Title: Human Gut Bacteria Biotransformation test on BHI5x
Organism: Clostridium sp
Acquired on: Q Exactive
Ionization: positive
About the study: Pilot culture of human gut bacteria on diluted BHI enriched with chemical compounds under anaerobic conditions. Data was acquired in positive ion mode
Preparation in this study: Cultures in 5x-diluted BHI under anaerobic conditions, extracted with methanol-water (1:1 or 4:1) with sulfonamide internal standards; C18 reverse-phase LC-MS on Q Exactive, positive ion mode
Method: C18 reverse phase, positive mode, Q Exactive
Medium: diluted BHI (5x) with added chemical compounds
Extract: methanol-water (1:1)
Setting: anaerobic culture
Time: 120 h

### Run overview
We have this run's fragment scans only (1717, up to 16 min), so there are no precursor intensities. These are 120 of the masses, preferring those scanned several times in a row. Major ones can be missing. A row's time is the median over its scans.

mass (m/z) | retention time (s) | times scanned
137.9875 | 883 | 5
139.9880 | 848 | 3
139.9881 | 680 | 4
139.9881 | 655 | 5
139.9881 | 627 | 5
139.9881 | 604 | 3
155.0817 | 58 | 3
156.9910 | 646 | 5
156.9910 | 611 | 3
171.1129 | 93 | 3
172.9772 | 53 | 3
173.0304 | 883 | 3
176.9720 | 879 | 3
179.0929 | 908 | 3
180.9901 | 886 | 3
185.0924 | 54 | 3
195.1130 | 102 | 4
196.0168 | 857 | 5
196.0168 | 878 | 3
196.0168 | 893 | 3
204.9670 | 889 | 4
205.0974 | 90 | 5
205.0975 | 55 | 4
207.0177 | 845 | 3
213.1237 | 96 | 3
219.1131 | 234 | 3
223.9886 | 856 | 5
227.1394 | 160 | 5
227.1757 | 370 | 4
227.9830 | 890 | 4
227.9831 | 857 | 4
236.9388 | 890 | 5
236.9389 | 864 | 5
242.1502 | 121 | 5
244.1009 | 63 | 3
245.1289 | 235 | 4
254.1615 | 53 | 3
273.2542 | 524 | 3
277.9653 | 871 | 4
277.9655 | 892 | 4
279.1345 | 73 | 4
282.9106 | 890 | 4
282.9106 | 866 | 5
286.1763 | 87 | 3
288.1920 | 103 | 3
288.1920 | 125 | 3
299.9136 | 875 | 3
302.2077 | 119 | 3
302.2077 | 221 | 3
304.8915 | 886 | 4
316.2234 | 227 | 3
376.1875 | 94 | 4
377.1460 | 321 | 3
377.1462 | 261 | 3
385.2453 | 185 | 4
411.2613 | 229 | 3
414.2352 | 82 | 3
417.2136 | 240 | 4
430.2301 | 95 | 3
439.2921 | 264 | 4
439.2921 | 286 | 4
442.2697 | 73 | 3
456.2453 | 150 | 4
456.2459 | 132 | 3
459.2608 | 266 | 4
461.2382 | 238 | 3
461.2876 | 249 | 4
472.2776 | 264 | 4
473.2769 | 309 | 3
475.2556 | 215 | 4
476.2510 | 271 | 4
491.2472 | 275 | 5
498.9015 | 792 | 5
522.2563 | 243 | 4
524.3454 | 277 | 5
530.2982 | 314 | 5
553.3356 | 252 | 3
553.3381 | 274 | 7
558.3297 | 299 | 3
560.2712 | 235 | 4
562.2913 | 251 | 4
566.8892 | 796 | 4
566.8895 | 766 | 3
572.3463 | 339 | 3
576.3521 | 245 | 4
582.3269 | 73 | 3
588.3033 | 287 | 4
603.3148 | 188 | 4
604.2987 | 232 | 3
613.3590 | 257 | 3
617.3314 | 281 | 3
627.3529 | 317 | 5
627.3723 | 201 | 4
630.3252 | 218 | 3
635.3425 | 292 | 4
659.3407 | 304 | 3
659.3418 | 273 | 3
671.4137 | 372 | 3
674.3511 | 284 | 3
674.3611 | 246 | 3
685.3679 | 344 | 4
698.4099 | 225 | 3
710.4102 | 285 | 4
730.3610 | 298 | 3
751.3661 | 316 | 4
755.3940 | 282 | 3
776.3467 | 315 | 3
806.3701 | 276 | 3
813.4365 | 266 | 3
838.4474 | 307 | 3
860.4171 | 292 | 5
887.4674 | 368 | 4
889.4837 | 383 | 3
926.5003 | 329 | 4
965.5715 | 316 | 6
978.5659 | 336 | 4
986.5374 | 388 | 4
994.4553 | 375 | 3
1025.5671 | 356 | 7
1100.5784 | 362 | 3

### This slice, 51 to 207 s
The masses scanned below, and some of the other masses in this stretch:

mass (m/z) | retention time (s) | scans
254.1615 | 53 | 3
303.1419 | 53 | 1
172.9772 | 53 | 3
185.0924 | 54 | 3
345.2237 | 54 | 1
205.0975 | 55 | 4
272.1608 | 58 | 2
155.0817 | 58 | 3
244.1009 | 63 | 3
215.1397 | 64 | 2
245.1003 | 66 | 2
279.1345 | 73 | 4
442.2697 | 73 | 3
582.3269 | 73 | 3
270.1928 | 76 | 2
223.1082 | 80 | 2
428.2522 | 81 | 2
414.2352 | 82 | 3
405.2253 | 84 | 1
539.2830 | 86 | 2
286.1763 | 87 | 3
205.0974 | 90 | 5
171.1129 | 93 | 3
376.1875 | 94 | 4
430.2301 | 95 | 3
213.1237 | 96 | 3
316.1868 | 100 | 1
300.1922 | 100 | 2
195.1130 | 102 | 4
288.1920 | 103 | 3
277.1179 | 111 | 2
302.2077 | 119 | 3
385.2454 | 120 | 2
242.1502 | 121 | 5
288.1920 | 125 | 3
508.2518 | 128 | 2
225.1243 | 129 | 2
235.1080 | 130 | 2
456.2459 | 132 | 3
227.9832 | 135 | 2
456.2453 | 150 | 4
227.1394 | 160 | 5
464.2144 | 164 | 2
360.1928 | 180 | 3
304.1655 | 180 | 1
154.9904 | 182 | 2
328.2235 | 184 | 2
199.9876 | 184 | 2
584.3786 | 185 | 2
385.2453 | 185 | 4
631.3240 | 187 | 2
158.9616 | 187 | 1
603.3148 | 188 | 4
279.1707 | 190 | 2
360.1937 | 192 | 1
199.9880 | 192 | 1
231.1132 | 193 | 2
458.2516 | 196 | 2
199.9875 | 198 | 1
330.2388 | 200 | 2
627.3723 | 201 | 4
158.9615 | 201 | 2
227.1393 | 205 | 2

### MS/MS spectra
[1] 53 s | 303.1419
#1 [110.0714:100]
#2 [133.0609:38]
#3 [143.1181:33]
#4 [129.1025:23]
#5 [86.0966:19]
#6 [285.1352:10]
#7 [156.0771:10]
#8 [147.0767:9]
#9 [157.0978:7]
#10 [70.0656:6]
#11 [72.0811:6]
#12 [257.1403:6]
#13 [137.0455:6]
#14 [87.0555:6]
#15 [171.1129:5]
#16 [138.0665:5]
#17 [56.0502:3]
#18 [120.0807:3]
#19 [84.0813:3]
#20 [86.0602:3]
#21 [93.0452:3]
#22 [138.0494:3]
Candidate ion formulas, none certain: C10H19N6O5+, score 0.89. If right, neutral C10H18N6O5, [M+H]+. Assuming C10H19N6O5+: assigned ions: 171.1129 C8H15N2O2+, 157.0978 C7H13N2O2+, 156.0771 C6H10N3O2+, 147.0767 C5H11N2O3+, 143.1181 C7H15N2O+, 138.0665 C6H8N3O+, 133.0609 C4H9N2O3+, 129.1025 C6H13N2O+, 110.0714 C5H8N3+, 87.0555 C3H7N2O+, 86.0966 C5H12N+, 72.0811 C4H10N+, 70.0656 C4H8N+. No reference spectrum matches.

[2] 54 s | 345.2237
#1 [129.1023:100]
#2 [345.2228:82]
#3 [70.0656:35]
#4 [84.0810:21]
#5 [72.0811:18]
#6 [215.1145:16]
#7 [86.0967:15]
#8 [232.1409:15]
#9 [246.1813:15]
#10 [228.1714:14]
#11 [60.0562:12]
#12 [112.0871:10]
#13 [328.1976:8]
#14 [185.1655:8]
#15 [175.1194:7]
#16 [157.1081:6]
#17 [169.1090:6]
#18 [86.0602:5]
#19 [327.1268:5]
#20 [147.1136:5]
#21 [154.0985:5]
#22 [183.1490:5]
Fragments with one fitting formula: 157.1081 C6H13N4O+, 129.1023 C6H13N2O+, 112.0871 C5H10N3+, 86.0967 C5H12N+, 86.0602 C4H8NO+, 84.0810 C5H10N+, 72.0811 C4H10N+, 70.0656 C4H8N+. Candidate ion formulas, none certain: C14H29N6O4+, score 0.34. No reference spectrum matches. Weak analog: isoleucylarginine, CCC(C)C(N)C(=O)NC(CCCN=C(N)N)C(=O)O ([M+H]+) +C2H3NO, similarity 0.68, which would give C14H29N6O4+.

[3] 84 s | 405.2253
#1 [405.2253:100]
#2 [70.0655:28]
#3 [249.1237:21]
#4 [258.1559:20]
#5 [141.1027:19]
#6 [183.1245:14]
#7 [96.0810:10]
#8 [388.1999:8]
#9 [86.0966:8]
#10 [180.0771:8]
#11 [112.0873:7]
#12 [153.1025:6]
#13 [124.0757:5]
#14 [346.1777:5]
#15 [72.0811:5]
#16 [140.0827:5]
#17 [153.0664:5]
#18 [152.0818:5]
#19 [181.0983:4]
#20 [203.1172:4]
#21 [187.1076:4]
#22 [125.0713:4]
Mass differences fit NH3 to 388.1999. Candidate ion formulas, none certain: C19H29N6O4+, score 0.61. If right, neutral C19H28N6O4, [M+H]+. Assuming C19H29N6O4+: assigned ions: 388.1999 C19H26N5O4+, 346.1777 C18H24N3O4+, 258.1559 C10H20N5O3+, 249.1237 C13H17N2O3+, 187.1076 C8H15N2O3+, 183.1245 C8H15N4O+, 181.0983 C9H13N2O2+, 180.0771 C8H10N3O2+, 153.1025 C8H13N2O+, 153.0664 C7H9N2O2+, 152.0818 C7H10N3O+, 141.1027 C7H13N2O+, 140.0827 C6H10N3O+, 125.0713 C6H9N2O+, 124.0757 C7H10NO+, 112.0873 C5H10N3+, 96.0810 C6H10N+, 86.0966 C5H12N+, 72.0811 C4H10N+, 70.0655 C4H8N+. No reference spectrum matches.

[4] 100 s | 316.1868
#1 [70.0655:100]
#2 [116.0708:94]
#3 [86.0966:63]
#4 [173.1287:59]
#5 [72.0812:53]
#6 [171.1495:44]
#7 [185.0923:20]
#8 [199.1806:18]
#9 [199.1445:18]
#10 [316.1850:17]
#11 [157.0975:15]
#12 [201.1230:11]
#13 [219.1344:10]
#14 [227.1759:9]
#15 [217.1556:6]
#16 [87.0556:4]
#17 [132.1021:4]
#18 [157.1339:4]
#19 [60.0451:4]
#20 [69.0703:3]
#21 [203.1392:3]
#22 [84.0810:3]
Likely formula C14H25N3O5 ([M+H]+, ion C14H26N3O5+). Class: Carboxylic acids and derivatives.
Chance of each structure for C14H25N3O5 [M+H]+:
  Ser-Ile-Pro, CCC(C)C(NC(=O)C(N)CO)C(=O)N1CCCC1C(=O)O 0.17
  Ser-Leu-Pro, CC(C)CC(NC(=O)C(N)CO)C(=O)N1CCCC1C(=O)O 0.05
  Ile-Ser-Pro, CCC(C)C(N)C(=O)NC(CO)C(=O)N1CCCC1C(=O)O 0.05
  not listed 0.73
Peaks:
  70.0655 C4H8N+
  72.0812 C4H10N+
  86.0966 C5H12N+
  87.0556 C3H7N2O+
  116.0708 C5H10NO2+
  157.0975 C7H13N2O2+ (loss of C7H13NO3)
  171.1495 C9H19N2O+ (loss of C5H7NO4)
  173.1287 C8H17N2O2+ (loss of C6H9NO3)
  185.0923 C8H13N2O3+ (loss of C6H13NO2)
  199.1445 C10H19N2O2+ (loss of C4H7NO3)
  199.1806 C11H23N2O+ (loss of C3H3NO4)
  201.1230 C9H17N2O3+ (loss of C5H9NO2)
  217.1556 C10H21N2O3+ (loss of C4H5NO2)
  219.1344 C9H19N2O4+ (loss of C5H7NO)
  227.1759 C12H23N2O2+ (loss of C2H3NO3)
  316.1850 C14H26N3O5+ (precursor)

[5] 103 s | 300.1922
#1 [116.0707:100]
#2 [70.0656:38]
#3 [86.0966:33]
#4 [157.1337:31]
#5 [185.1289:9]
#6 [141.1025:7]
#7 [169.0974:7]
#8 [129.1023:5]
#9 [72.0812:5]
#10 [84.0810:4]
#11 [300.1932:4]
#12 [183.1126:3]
Tentatively Ala-Ile-Pro, CCC(C)C(NC(=O)C(C)N)C(=O)N1CCCC1C(=O)O or a related isomer (C14H25N3O4, [M+H]+). Class: Carboxylic acids and derivatives.
Peaks:
  70.0656 C4H8N+
  72.0812 C4H10N+
  84.0810 C5H10N+
  86.0966 C5H12N+
  116.0707 C5H10NO2+ (loss of C9H16N2O2)
  129.1023 C6H13N2O+ (loss of C8H13NO3)
  141.1025 C7H13N2O+ (loss of C7H13NO3)
  157.1337 C8H17N2O+ (loss of C6H9NO3)
  169.0974 C8H13N2O2+ (loss of C6H13NO2)
  185.1289 C9H17N2O2+ (loss of C5H9NO2)
  300.1932 C14H26N3O4+ (precursor)

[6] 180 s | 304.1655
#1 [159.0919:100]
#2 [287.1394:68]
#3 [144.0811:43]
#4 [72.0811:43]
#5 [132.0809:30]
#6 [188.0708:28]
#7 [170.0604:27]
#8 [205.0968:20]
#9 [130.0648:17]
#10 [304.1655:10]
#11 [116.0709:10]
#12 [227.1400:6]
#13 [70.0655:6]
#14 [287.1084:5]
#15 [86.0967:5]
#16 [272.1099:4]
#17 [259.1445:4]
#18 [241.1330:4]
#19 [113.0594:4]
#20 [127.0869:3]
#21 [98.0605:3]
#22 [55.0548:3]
[M+H]+ of C16H21N3O3; probably tryptophylvaline, CC(C)C(NC(=O)C(N)Cc1c[nH]c2ccccc12)C(=O)O or a near isomer. Class: Carboxylic acids and derivatives.
Peaks:
  70.0655 C4H8N+
  72.0811 C4H10N+
  86.0967 C5H12N+
  116.0709 C5H10NO2+ (loss of C11H12N2O)
  130.0648 C9H8N+ (loss of C7H14N2O3)
  132.0809 C9H10N+ (loss of C7H12N2O3)
  144.0811 C10H10N+ (loss of C6H12N2O3)
  159.0919 C10H11N2+ (loss of C6H11NO3)
  170.0604 C11H8NO+ (loss of C5H14N2O2)
  188.0708 C11H10NO2+ (loss of C5H12N2O)
  205.0968 C11H13N2O2+ (loss of C5H9NO)
  227.1400 C11H19N2O3+ (loss of C5H3N)
  287.1394 C16H19N2O3+ (loss of NH3)
  304.1655 C16H22N3O3+ (precursor)

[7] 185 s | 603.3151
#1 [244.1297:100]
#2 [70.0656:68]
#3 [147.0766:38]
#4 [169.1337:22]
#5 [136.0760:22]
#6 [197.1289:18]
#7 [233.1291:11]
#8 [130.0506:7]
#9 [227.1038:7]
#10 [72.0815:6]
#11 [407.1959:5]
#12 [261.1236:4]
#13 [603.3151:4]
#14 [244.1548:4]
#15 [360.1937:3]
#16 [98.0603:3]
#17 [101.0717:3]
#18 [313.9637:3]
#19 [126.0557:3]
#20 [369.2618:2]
[M+H]+ of C29H42N6O8; probably CC(C)C(N)C(=O)N1CCCC1C(=O)NC(Cc1ccc(O)cc1)C(=O)N1CCCC1C(=O)NC(CCC(N)=O)C(=O)O or a near isomer. Class: Polypeptides.
Peaks:
  70.0656 C4H8N+
  72.0815 C4H10N+
  130.0506 C5H8NO3+
  136.0760 C8H10NO+
  147.0766 C5H11N2O3+
  169.1337 C9H17N2O+
  197.1289 C10H17N2O2+
  233.1291 C13H17N2O2+
  244.1297 C10H18N3O4+
  261.1236 C14H17N2O3+
  603.3151 C29H43N6O8+ (precursor)

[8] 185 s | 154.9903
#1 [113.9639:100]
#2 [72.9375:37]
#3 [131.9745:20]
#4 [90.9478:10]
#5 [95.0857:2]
Likely inorganic or metal-containing ion.

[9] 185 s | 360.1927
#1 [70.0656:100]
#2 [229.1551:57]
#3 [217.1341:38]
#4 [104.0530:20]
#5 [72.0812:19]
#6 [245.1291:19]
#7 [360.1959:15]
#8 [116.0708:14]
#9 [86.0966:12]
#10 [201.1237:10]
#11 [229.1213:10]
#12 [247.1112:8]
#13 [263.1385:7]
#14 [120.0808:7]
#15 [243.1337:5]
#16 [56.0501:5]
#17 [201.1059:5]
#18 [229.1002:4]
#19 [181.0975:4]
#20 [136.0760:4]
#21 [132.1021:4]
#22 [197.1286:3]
Tentatively Pro-Phe-Pro, O=C(NC(Cc1ccccc1)C(=O)N1CCCC1C(=O)O)C1CCCN1 or a related isomer (C19H25N3O4, [M+H]+). A better scan would help confirm this.
Peaks:
  56.0501 C3H6N+
  70.0656 C4H8N+
  72.0812 C4H10N+
  86.0966 C5H12N+
  116.0708 C5H10NO2+
  120.0808 C8H10N+
  181.0975 C9H13N2O2+ (loss of C10H13NO2)
  201.1237 C9H17N2O3+ (loss of C10H9NO)
  217.1341 C13H17N2O+ (loss of C6H9NO3)
  229.1551 C11H21N2O3+ (loss of C8H5NO)
  243.1337 C11H19N2O4+ (loss of C8H7N)
  245.1291 C14H17N2O2+ (loss of C5H9NO2)
  263.1385 C14H19N2O3+ (loss of C5H7NO)
  360.1959 C19H26N3O4+ (precursor)

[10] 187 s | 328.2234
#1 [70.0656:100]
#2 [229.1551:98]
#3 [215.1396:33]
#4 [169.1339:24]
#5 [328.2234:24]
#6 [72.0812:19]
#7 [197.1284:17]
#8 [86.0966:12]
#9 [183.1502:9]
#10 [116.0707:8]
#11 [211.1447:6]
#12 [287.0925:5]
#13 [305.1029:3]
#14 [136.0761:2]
Tentatively Diprotin B, CC(C)CC(NC(=O)C1CCCN1C(=O)C(N)C(C)C)C(=O)O or a related isomer (C16H29N3O4, [M+H]+). Class: Carboxylic acids and derivatives.
Chance of each structure for C16H29N3O4 [M+H]+:
  Diprotin B, CC(C)CC(NC(=O)C1CCCN1C(=O)C(N)C(C)C)C(=O)O 0.30
  CCC(C)C(NC(=O)C1CCCN1C(=O)C(N)C(C)C)C(=O)O 0.11
  not listed 0.59
Peaks:
  70.0656 C4H8N+
  72.0812 C4H10N+
  86.0966 C5H12N+
  116.0707 C5H10NO2+
  169.1339 C9H17N2O+ (loss of C7H13NO3)
  183.1502 C10H19N2O+ (loss of C6H11NO3)
  197.1284 C10H17N2O2+ (loss of C6H13NO2)
  211.1447 C11H19N2O2+ (loss of C5H11NO2)
  215.1396 C10H19N2O3+ (loss of C6H11NO)
  229.1551 C11H21N2O3+ (loss of C5H9NO)
  328.2234 C16H30N3O4+ (precursor)

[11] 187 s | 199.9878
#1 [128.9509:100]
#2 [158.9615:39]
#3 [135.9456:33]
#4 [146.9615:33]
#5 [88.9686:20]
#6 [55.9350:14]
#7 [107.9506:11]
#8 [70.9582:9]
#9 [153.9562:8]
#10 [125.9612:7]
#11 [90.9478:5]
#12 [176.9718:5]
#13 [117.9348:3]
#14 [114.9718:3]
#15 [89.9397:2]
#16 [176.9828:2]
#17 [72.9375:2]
Likely inorganic or metal-containing ion.

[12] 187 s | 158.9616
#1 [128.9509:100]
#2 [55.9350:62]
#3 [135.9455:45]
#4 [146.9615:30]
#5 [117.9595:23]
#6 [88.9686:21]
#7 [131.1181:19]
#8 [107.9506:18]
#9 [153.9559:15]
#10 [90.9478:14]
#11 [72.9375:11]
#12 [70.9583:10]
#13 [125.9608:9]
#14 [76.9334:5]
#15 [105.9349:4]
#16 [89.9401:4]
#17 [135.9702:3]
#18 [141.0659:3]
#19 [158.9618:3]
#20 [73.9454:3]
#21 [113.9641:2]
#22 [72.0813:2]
Likely salt cluster ion.

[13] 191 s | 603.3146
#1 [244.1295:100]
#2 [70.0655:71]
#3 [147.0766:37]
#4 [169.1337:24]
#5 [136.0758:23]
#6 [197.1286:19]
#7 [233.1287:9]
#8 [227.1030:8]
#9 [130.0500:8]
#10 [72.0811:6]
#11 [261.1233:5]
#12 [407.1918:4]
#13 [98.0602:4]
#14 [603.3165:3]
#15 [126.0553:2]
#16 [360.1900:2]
[M+H]+ of C29H42N6O8; probably CC(C)C(N)C(=O)N1CCCC1C(=O)NC(Cc1ccc(O)cc1)C(=O)N1CCCC1C(=O)NC(CCC(N)=O)C(=O)O or a near isomer. Class: Polypeptides.
Peaks:
  70.0655 C4H8N+
  72.0811 C4H10N+
  130.0500 C5H8NO3+
  136.0758 C8H10NO+
  147.0766 C5H11N2O3+
  169.1337 C9H17N2O+
  197.1286 C10H17N2O2+
  227.1030 C10H15N2O4+
  233.1287 C13H17N2O2+
  244.1295 C10H18N3O4+
  261.1233 C14H17N2O3+
  407.1918 C19H27N4O6+ (loss of C10H16N2O2)
  603.3165 C29H43N6O8+ (precursor)

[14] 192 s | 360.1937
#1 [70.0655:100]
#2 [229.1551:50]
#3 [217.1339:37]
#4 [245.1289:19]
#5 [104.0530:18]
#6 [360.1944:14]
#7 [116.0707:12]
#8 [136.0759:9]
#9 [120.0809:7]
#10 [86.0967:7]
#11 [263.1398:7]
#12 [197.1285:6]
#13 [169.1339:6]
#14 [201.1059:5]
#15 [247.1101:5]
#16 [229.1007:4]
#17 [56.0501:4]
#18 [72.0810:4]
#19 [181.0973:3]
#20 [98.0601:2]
Likely formula C16H29N3O4S ([M+H]+, ion C16H30N3O4S+).
Chance of each structure for C16H29N3O4S [M+H]+:
  Met-Pro-Ile, CCC(C)C(NC(=O)C1CCCN1C(=O)C(N)CCSC)C(=O)O 0.19
  Met-Pro-Leu, CSCCC(N)C(=O)N1CCCC1C(=O)NC(CC(C)C)C(=O)O 0.08
  Met-Ile-Pro, CCC(C)C(NC(=O)C(N)CCSC)C(=O)N1CCCC1C(=O)O 0.07
  Met-Leu-Pro, CSCCC(N)C(=O)NC(CC(C)C)C(=O)N1CCCC1C(=O)O 0.03
  not listed 0.63
Peaks:
  56.0501 C3H6N+
  70.0655 C4H8N+
  86.0967 C5H12N+
  104.0530 C4H10NS+
  116.0707 C5H10NO2+
  120.0809 C8H10N+
  136.0759 C8H10NO+
  169.1339 C9H17N2O+ (loss of C7H13NO3S)
  197.1285 C10H17N2O2+ (loss of C6H13NO2S)
  201.1059 C9H17N2OS+ (loss of C7H13NO3)
  217.1339 C13H17N2O+
  229.1007 C10H17N2O2S+ (loss of C6H13NO2)
  229.1551 C11H21N2O3+ (loss of C5H9NOS)
  245.1289 C14H17N2O2+
  263.1398 C14H19N2O3+
  360.1944 C16H30N3O4S+ (precursor)

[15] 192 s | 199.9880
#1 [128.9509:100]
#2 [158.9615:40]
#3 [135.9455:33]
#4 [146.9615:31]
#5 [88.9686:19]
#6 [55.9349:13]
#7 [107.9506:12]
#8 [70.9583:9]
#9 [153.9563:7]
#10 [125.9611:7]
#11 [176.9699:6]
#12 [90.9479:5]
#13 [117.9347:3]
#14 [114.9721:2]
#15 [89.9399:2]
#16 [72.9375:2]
Likely inorganic or metal-containing ion.

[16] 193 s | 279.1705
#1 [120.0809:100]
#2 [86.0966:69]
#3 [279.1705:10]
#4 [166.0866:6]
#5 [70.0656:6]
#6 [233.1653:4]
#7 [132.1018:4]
Tentatively H-Leu-Phe-OH, CC(C)CC(N)C(=O)NC(Cc1ccccc1)C(=O)O or a related isomer (C15H22N2O3, [M+H]+). Class: Carboxylic acids and derivatives.
Peaks:
  70.0656 C4H8N+
  86.0966 C5H12N+ (loss of C10H11NO3)
  120.0809 C8H10N+ (loss of C7H13NO3)
  166.0866 C9H12NO2+ (loss of C6H11NO)
  233.1653 C14H21N2O+ (loss of CH2O2)
  279.1705 C15H23N2O3+ (precursor)

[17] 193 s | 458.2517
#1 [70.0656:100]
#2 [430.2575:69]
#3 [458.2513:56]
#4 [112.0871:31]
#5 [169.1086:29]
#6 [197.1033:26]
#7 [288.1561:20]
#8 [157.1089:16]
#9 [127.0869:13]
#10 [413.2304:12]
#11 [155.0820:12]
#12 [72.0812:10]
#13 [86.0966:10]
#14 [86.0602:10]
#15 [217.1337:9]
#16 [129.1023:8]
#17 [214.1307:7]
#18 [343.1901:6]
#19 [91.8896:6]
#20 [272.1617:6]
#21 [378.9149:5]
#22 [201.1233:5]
Tentative composition C22H32N7O4+.
Chance of each structure for C22H31N7O4 [M+H]+:
  N=C(N)NCCCC1NC(=O)CNC(=O)C2CCCN2C(=O)C(Cc2ccccc2)NC1=O (in silico) 0.08
  N=C(N)NCCCC1NC(=O)C(Cc2ccccc2)NC(=O)C2CCCN2C(=O)CNC1=O (in silico) 0.04
  not listed 0.88
Peaks:
  70.0656 C4H8N+
  72.0812 C4H10N+
  86.0602 C4H8NO+
  86.0966 C5H12N+
  112.0871 C5H10N3+
  127.0869 C6H11N2O+
  129.1023 C6H13N2O+
  155.0820 C7H11N2O2+
  157.1089 C6H13N4O+
  169.1086 C7H13N4O+
  197.1033 C8H13N4O2+
  201.1233 C9H17N2O3+
  214.1307 C8H16N5O2+
  217.1337 C13H17N2O+
  288.1561 C13H18N7O+ (loss of C9H14O3)
  413.2304 C21H29N6O3+ (loss of CH3NO)
  430.2575 C21H32N7O3+ (loss of CO)
  458.2513 C22H32N7O4+ (precursor)

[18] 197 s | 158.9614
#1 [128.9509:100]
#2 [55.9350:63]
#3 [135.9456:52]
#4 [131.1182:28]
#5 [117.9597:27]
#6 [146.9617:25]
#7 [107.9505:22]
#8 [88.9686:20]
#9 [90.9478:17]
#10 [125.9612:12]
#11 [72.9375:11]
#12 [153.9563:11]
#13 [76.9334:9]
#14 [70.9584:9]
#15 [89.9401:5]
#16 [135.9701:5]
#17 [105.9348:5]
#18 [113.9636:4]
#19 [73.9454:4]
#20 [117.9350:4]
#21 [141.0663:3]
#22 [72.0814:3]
Likely salt cluster ion.

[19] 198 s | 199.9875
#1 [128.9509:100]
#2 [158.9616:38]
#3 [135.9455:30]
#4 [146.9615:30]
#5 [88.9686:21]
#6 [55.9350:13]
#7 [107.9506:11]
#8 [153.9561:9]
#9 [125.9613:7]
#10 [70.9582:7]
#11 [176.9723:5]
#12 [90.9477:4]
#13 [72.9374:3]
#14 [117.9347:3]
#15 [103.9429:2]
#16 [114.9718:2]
Likely inorganic or metal-containing ion.

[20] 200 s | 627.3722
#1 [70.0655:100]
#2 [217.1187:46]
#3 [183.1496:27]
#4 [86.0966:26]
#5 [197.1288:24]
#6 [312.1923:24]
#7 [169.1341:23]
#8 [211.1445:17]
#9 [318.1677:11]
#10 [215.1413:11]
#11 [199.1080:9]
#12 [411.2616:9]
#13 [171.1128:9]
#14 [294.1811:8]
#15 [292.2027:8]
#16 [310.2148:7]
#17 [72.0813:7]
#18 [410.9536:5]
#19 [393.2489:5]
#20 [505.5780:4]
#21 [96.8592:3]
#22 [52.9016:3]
Tentatively CCC(C)C(NC(=O)C1CCCN1C(=O)C(N)C(C)C)C(=O)NC(C(=O)N1CCCC1C(=O)NC(C(=O)O)C(C)O)C(C)O or a related isomer (C29H50N6O9, [M+H]+). Class: Polypeptides.
Chance of each structure for C29H50N6O9 [M+H]+:
  CCC(C)C(NC(=O)C1CCCN1C(=O)C(N)C(C)C)C(=O)NC(C(=O)N1CCCC1C(=O)NC(C(=O)O)C(C)O)C(C)O 0.12
  CC(C)CC(NC(=O)C1CCCN1C(=O)C(N)C(C)C)C(=O)NC(C(=O)N1CCCC1C(=O)NC(C(=O)O)C(C)O)C(C)O (in silico) 0.03
  not listed 0.85
Peaks:
  70.0655 C4H8N+
  72.0813 C4H10N+
  86.0966 C5H12N+
  169.1341 C9H17N2O+
  171.1128 C8H15N2O2+
  183.1496 C10H19N2O+
  197.1288 C10H17N2O2+
  199.1080 C9H15N2O3+
  211.1445 C11H19N2O2+
  215.1413 C13H17N3+•
  217.1187 C9H17N2O4+
  292.2027 C16H26N3O2+
  294.1811 C15H24N3O3+
  312.1923 C15H26N3O4+
  411.2616 C20H35N4O5+

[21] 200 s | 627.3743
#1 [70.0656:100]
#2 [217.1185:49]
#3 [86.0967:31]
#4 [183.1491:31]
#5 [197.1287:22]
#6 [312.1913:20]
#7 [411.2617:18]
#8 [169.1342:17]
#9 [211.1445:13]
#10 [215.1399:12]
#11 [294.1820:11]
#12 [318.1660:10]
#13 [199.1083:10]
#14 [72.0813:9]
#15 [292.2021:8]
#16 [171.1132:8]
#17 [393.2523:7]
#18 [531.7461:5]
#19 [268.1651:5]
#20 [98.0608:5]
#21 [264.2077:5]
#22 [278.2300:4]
Tentatively CCC(C)C(NC(=O)C1CCCN1C(=O)C(N)C(C)C)C(=O)NC(C(=O)N1CCCC1C(=O)NC(C(=O)O)C(C)O)C(C)O or a related isomer (C29H50N6O9, [M+H]+). Class: Polypeptides.
Chance of each structure for C29H50N6O9 [M+H]+:
  CCC(C)C(NC(=O)C1CCCN1C(=O)C(N)C(C)C)C(=O)NC(C(=O)N1CCCC1C(=O)NC(C(=O)O)C(C)O)C(C)O 0.12
  CC(C)CC(NC(=O)C1CCCN1C(=O)C(N)C(C)C)C(=O)NC(C(=O)N1CCCC1C(=O)NC(C(=O)O)C(C)O)C(C)O (in silico) 0.03
  not listed 0.85
Peaks:
  70.0656 C4H8N+
  72.0813 C4H10N+
  86.0967 C5H12N+
  98.0608 C5H8NO+
  169.1342 C9H17N2O+
  171.1132 C8H15N2O2+
  183.1491 C10H19N2O+
  197.1287 C10H17N2O2+
  199.1083 C9H15N2O3+
  211.1445 C11H19N2O2+
  215.1399 C10H19N2O3+
  217.1185 C9H17N2O4+
  264.2077 C15H26N3O+
  268.1651 C13H22N3O3+
  292.2021 C16H26N3O2+
  294.1820 C15H24N3O3+
  318.1660 C13H24N3O6+
  411.2617 C20H35N4O5+

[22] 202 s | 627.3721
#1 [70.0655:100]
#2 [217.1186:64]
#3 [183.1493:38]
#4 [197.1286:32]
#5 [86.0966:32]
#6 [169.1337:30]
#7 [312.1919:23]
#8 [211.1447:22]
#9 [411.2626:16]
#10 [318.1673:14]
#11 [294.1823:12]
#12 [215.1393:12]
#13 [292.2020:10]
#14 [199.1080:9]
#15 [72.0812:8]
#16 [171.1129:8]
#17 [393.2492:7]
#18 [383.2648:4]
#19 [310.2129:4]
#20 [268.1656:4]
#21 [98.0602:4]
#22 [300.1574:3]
Tentatively CCC(C)C(NC(=O)C1CCCN1C(=O)C(N)C(C)C)C(=O)NC(C(=O)N1CCCC1C(=O)NC(C(=O)O)C(C)O)C(C)O or a related isomer (C29H50N6O9, [M+H]+). Class: Polypeptides.
Chance of each structure for C29H50N6O9 [M+H]+:
  CCC(C)C(NC(=O)C1CCCN1C(=O)C(N)C(C)C)C(=O)NC(C(=O)N1CCCC1C(=O)NC(C(=O)O)C(C)O)C(C)O 0.12
  CC(C)CC(NC(=O)C1CCCN1C(=O)C(N)C(C)C)C(=O)NC(C(=O)N1CCCC1C(=O)NC(C(=O)O)C(C)O)C(C)O (in silico) 0.03
  not listed 0.85
Peaks:
  70.0655 C4H8N+
  72.0812 C4H10N+
  86.0966 C5H12N+
  169.1337 C9H17N2O+
  171.1129 C8H15N2O2+
  183.1493 C10H19N2O+
  197.1286 C10H17N2O2+
  199.1080 C9H15N2O3+
  211.1447 C11H19N2O2+
  215.1393 C10H19N2O3+
  217.1186 C9H17N2O4+
  268.1656 C13H22N3O3+
  292.2020 C16H26N3O2+
  294.1823 C15H24N3O3+
  310.2129 C16H28N3O3+
  312.1919 C15H26N3O4+
  318.1673 C13H24N3O6+
  411.2626 C22H37NO6+•

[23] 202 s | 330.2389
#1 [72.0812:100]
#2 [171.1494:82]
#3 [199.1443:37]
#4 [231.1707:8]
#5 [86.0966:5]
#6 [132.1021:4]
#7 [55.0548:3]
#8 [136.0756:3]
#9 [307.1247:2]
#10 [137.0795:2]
Likely formula C16H31N3O4 ([M+H]+, ion C16H32N3O4+).
Chance of each structure for C16H31N3O4 [M+H]+:
  Val-Val-Leu, CC(C)CC(NC(=O)C(NC(=O)C(N)C(C)C)C(C)C)C(=O)O 0.29
  Val-Val-Ile, CCC(C)C(NC(=O)C(NC(=O)C(N)C(C)C)C(C)C)C(=O)O 0.18
  not listed 0.53
Peaks:
  72.0812 C4H10N+
  86.0966 C5H12N+
  171.1494 C9H19N2O+ (loss of C7H13NO3)
  199.1443 C10H19N2O2+ (loss of C6H13NO2)
  231.1707 C11H23N2O3+ (loss of C5H9NO)

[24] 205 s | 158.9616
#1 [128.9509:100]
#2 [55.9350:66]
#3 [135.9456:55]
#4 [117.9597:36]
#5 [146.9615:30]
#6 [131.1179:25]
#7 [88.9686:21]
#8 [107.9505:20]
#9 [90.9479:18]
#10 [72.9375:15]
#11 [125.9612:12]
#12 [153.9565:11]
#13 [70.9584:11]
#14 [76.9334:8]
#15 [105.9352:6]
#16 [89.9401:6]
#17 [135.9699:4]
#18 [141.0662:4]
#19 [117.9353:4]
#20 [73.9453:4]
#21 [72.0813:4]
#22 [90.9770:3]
Likely salt cluster ion.

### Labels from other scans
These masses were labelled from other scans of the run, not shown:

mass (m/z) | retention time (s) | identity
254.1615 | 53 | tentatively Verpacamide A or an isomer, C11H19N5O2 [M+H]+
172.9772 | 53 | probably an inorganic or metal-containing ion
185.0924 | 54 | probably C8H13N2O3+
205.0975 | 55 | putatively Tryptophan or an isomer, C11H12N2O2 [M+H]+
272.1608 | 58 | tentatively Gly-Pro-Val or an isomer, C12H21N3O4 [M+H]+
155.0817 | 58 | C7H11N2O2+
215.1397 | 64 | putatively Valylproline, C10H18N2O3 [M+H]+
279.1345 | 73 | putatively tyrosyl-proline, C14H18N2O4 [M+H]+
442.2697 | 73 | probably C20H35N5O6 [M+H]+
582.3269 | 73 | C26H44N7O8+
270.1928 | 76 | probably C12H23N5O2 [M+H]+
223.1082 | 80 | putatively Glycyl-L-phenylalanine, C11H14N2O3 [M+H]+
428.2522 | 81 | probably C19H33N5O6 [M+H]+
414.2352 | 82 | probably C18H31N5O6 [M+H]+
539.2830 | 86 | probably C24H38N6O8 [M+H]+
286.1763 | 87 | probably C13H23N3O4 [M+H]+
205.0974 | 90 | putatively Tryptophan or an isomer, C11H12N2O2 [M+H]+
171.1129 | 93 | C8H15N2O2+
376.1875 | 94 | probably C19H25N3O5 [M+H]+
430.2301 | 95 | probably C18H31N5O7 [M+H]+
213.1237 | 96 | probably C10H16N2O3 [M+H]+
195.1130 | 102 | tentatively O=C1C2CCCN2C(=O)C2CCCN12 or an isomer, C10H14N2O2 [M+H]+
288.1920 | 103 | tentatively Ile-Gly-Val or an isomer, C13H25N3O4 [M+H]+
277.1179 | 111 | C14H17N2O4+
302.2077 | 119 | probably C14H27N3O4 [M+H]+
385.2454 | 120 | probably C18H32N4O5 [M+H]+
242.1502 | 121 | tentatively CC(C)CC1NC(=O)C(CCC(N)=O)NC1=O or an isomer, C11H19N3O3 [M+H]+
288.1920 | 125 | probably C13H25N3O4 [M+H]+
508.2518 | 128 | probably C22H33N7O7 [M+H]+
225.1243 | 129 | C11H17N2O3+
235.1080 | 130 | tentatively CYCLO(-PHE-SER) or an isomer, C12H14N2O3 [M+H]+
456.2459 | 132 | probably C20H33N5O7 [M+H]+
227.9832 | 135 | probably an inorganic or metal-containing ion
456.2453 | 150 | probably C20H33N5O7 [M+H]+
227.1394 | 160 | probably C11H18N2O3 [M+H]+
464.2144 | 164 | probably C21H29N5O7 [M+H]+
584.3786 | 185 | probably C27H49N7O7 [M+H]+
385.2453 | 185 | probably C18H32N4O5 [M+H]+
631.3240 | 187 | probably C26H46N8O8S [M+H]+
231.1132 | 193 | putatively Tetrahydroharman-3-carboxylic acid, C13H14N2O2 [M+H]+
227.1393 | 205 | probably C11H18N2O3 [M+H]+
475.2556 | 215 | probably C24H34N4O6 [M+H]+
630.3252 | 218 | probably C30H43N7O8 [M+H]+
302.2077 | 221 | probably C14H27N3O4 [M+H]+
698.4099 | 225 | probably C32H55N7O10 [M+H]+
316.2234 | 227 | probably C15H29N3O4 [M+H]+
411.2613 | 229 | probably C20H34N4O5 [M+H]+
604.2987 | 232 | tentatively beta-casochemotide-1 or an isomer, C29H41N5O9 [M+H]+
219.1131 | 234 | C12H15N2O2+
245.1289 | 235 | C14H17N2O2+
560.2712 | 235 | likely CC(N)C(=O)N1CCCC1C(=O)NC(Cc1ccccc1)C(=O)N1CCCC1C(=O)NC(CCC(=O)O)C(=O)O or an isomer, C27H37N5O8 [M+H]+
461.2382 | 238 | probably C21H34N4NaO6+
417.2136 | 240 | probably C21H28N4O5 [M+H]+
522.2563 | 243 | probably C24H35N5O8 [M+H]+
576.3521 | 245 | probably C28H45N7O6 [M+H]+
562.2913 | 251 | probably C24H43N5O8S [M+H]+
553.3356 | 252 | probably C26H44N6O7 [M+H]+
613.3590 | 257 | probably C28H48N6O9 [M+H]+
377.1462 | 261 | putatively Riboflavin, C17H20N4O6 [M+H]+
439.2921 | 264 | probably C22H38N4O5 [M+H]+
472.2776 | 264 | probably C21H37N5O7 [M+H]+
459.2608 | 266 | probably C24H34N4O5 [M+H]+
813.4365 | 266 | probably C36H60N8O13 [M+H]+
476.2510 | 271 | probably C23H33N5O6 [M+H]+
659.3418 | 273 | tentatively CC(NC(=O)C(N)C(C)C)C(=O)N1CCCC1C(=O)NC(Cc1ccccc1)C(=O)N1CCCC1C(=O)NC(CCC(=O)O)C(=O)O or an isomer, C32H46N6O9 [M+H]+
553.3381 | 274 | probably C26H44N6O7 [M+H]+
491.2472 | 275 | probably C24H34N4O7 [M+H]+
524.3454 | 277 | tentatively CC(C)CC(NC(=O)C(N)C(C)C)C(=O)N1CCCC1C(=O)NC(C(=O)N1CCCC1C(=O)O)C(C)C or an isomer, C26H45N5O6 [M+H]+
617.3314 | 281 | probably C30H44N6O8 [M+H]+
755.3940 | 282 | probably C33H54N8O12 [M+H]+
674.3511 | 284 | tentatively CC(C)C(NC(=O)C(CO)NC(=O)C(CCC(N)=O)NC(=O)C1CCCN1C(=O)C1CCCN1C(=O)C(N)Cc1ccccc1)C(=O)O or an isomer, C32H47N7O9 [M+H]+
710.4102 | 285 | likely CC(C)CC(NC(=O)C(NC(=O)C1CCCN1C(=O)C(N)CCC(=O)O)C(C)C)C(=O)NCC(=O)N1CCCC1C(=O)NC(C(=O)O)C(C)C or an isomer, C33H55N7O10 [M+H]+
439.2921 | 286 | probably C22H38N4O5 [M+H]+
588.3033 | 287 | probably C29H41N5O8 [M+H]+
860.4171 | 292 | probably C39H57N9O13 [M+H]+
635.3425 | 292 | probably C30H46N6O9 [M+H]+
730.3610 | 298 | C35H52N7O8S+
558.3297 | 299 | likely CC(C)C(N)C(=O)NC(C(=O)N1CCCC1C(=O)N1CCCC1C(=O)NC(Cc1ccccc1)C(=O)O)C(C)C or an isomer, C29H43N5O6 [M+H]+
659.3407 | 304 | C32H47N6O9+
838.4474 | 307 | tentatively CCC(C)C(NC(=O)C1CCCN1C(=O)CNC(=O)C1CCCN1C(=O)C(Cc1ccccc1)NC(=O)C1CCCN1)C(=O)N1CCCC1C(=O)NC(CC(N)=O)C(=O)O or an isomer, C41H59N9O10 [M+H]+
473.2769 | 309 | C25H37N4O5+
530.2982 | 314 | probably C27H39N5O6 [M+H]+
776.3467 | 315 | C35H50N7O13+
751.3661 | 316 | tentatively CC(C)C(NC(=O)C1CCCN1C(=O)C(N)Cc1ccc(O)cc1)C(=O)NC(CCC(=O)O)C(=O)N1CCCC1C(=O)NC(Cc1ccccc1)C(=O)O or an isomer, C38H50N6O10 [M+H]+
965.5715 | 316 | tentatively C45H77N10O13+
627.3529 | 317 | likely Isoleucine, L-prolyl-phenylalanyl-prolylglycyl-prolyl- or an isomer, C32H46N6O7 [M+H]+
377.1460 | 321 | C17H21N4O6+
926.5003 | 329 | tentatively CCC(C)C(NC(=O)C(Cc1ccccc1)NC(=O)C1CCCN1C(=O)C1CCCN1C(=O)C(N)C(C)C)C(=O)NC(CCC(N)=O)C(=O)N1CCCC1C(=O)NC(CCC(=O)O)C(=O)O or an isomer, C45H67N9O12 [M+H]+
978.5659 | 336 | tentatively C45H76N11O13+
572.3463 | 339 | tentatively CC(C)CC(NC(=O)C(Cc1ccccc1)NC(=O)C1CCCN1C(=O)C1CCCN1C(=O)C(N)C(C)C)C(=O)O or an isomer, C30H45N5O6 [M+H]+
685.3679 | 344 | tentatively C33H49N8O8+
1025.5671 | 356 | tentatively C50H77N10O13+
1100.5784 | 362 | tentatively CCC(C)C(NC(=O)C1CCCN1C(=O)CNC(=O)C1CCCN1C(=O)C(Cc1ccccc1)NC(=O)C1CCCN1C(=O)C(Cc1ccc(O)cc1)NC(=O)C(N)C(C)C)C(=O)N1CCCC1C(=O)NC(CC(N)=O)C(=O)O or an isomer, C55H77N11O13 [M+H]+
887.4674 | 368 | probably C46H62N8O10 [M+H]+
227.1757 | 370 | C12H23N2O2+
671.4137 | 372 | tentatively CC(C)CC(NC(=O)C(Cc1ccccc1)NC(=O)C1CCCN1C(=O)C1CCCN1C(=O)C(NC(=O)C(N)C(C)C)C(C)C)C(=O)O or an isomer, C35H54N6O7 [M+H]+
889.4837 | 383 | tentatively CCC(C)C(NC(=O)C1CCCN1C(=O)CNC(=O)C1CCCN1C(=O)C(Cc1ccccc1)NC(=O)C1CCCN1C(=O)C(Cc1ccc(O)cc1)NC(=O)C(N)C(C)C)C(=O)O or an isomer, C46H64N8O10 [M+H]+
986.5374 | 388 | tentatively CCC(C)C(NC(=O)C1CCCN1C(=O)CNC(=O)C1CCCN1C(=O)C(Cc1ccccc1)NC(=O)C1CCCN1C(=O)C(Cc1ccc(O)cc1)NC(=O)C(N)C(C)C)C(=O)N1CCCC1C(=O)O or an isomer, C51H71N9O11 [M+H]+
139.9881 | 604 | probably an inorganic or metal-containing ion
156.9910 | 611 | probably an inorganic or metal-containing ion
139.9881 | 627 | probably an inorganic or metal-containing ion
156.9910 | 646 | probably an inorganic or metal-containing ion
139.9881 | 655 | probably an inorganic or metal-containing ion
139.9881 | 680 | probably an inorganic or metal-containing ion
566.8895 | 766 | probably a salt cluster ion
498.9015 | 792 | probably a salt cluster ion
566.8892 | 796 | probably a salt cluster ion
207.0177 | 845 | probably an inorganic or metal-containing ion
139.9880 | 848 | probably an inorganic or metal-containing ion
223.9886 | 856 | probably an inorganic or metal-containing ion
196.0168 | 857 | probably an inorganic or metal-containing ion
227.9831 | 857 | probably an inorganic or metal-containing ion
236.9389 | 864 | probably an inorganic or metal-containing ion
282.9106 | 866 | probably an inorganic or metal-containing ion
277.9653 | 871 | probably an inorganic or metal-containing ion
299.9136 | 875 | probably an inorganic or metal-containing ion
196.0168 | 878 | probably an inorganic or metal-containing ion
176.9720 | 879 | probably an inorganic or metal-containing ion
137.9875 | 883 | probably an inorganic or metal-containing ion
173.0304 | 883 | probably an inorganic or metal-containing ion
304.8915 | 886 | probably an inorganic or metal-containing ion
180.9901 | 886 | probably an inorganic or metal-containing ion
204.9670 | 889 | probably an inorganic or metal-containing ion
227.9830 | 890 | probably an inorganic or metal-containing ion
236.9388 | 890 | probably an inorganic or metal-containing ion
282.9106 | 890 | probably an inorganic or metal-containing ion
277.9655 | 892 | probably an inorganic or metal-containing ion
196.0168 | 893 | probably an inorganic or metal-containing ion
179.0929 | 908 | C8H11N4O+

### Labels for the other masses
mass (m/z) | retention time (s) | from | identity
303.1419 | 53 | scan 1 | unlabelled
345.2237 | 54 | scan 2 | unlabelled
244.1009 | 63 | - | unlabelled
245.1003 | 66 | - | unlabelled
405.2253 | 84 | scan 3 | unlabelled
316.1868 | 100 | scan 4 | probably C14H25N3O5 [M+H]+
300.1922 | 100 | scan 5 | tentatively Ala-Ile-Pro or an isomer, C14H25N3O4 [M+H]+
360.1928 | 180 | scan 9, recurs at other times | tentatively Pro-Phe-Pro or an isomer, C19H25N3O4 [M+H]+ (perhaps background, or a peak's tail)
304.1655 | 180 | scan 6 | likely tryptophylvaline or an isomer, C16H21N3O3 [M+H]+
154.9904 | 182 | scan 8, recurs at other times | probably an inorganic or metal-containing ion (perhaps background, or a peak's tail)
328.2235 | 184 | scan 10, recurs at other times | tentatively Diprotin B or an isomer, C16H29N3O4 [M+H]+ (perhaps background, or a peak's tail)
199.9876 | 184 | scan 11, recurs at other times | probably an inorganic or metal-containing ion (perhaps background, or a peak's tail)
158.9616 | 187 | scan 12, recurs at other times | probably a salt cluster ion (perhaps background, or a peak's tail)
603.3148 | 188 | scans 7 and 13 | likely CC(C)C(N)C(=O)N1CCCC1C(=O)NC(Cc1ccc(O)cc1)C(=O)N1CCCC1C(=O)NC(CCC(N)=O)C(=O)O or an isomer, C29H42N6O8 [M+H]+
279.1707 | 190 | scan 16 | tentatively H-Leu-Phe-OH or an isomer, C15H22N2O3 [M+H]+
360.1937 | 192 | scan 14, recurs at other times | probably C16H29N3O4S [M+H]+ (perhaps background, or a peak's tail)
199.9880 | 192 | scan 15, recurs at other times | probably an inorganic or metal-containing ion (perhaps background, or a peak's tail)
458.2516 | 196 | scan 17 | tentatively C22H32N7O4+
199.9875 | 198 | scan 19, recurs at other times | probably an inorganic or metal-containing ion (perhaps background, or a peak's tail)
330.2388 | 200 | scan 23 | probably C16H31N3O4 [M+H]+
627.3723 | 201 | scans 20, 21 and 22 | tentatively CCC(C)C(NC(=O)C1CCCN1C(=O)C(N)C(C)C)C(=O)NC(C(=O)N1CCCC1C(=O)NC(C(=O)O)C(C)O)C(C)O or an isomer, C29H50N6O9 [M+H]+
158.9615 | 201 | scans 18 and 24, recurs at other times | probably a salt cluster ion (perhaps background, or a peak's tail)
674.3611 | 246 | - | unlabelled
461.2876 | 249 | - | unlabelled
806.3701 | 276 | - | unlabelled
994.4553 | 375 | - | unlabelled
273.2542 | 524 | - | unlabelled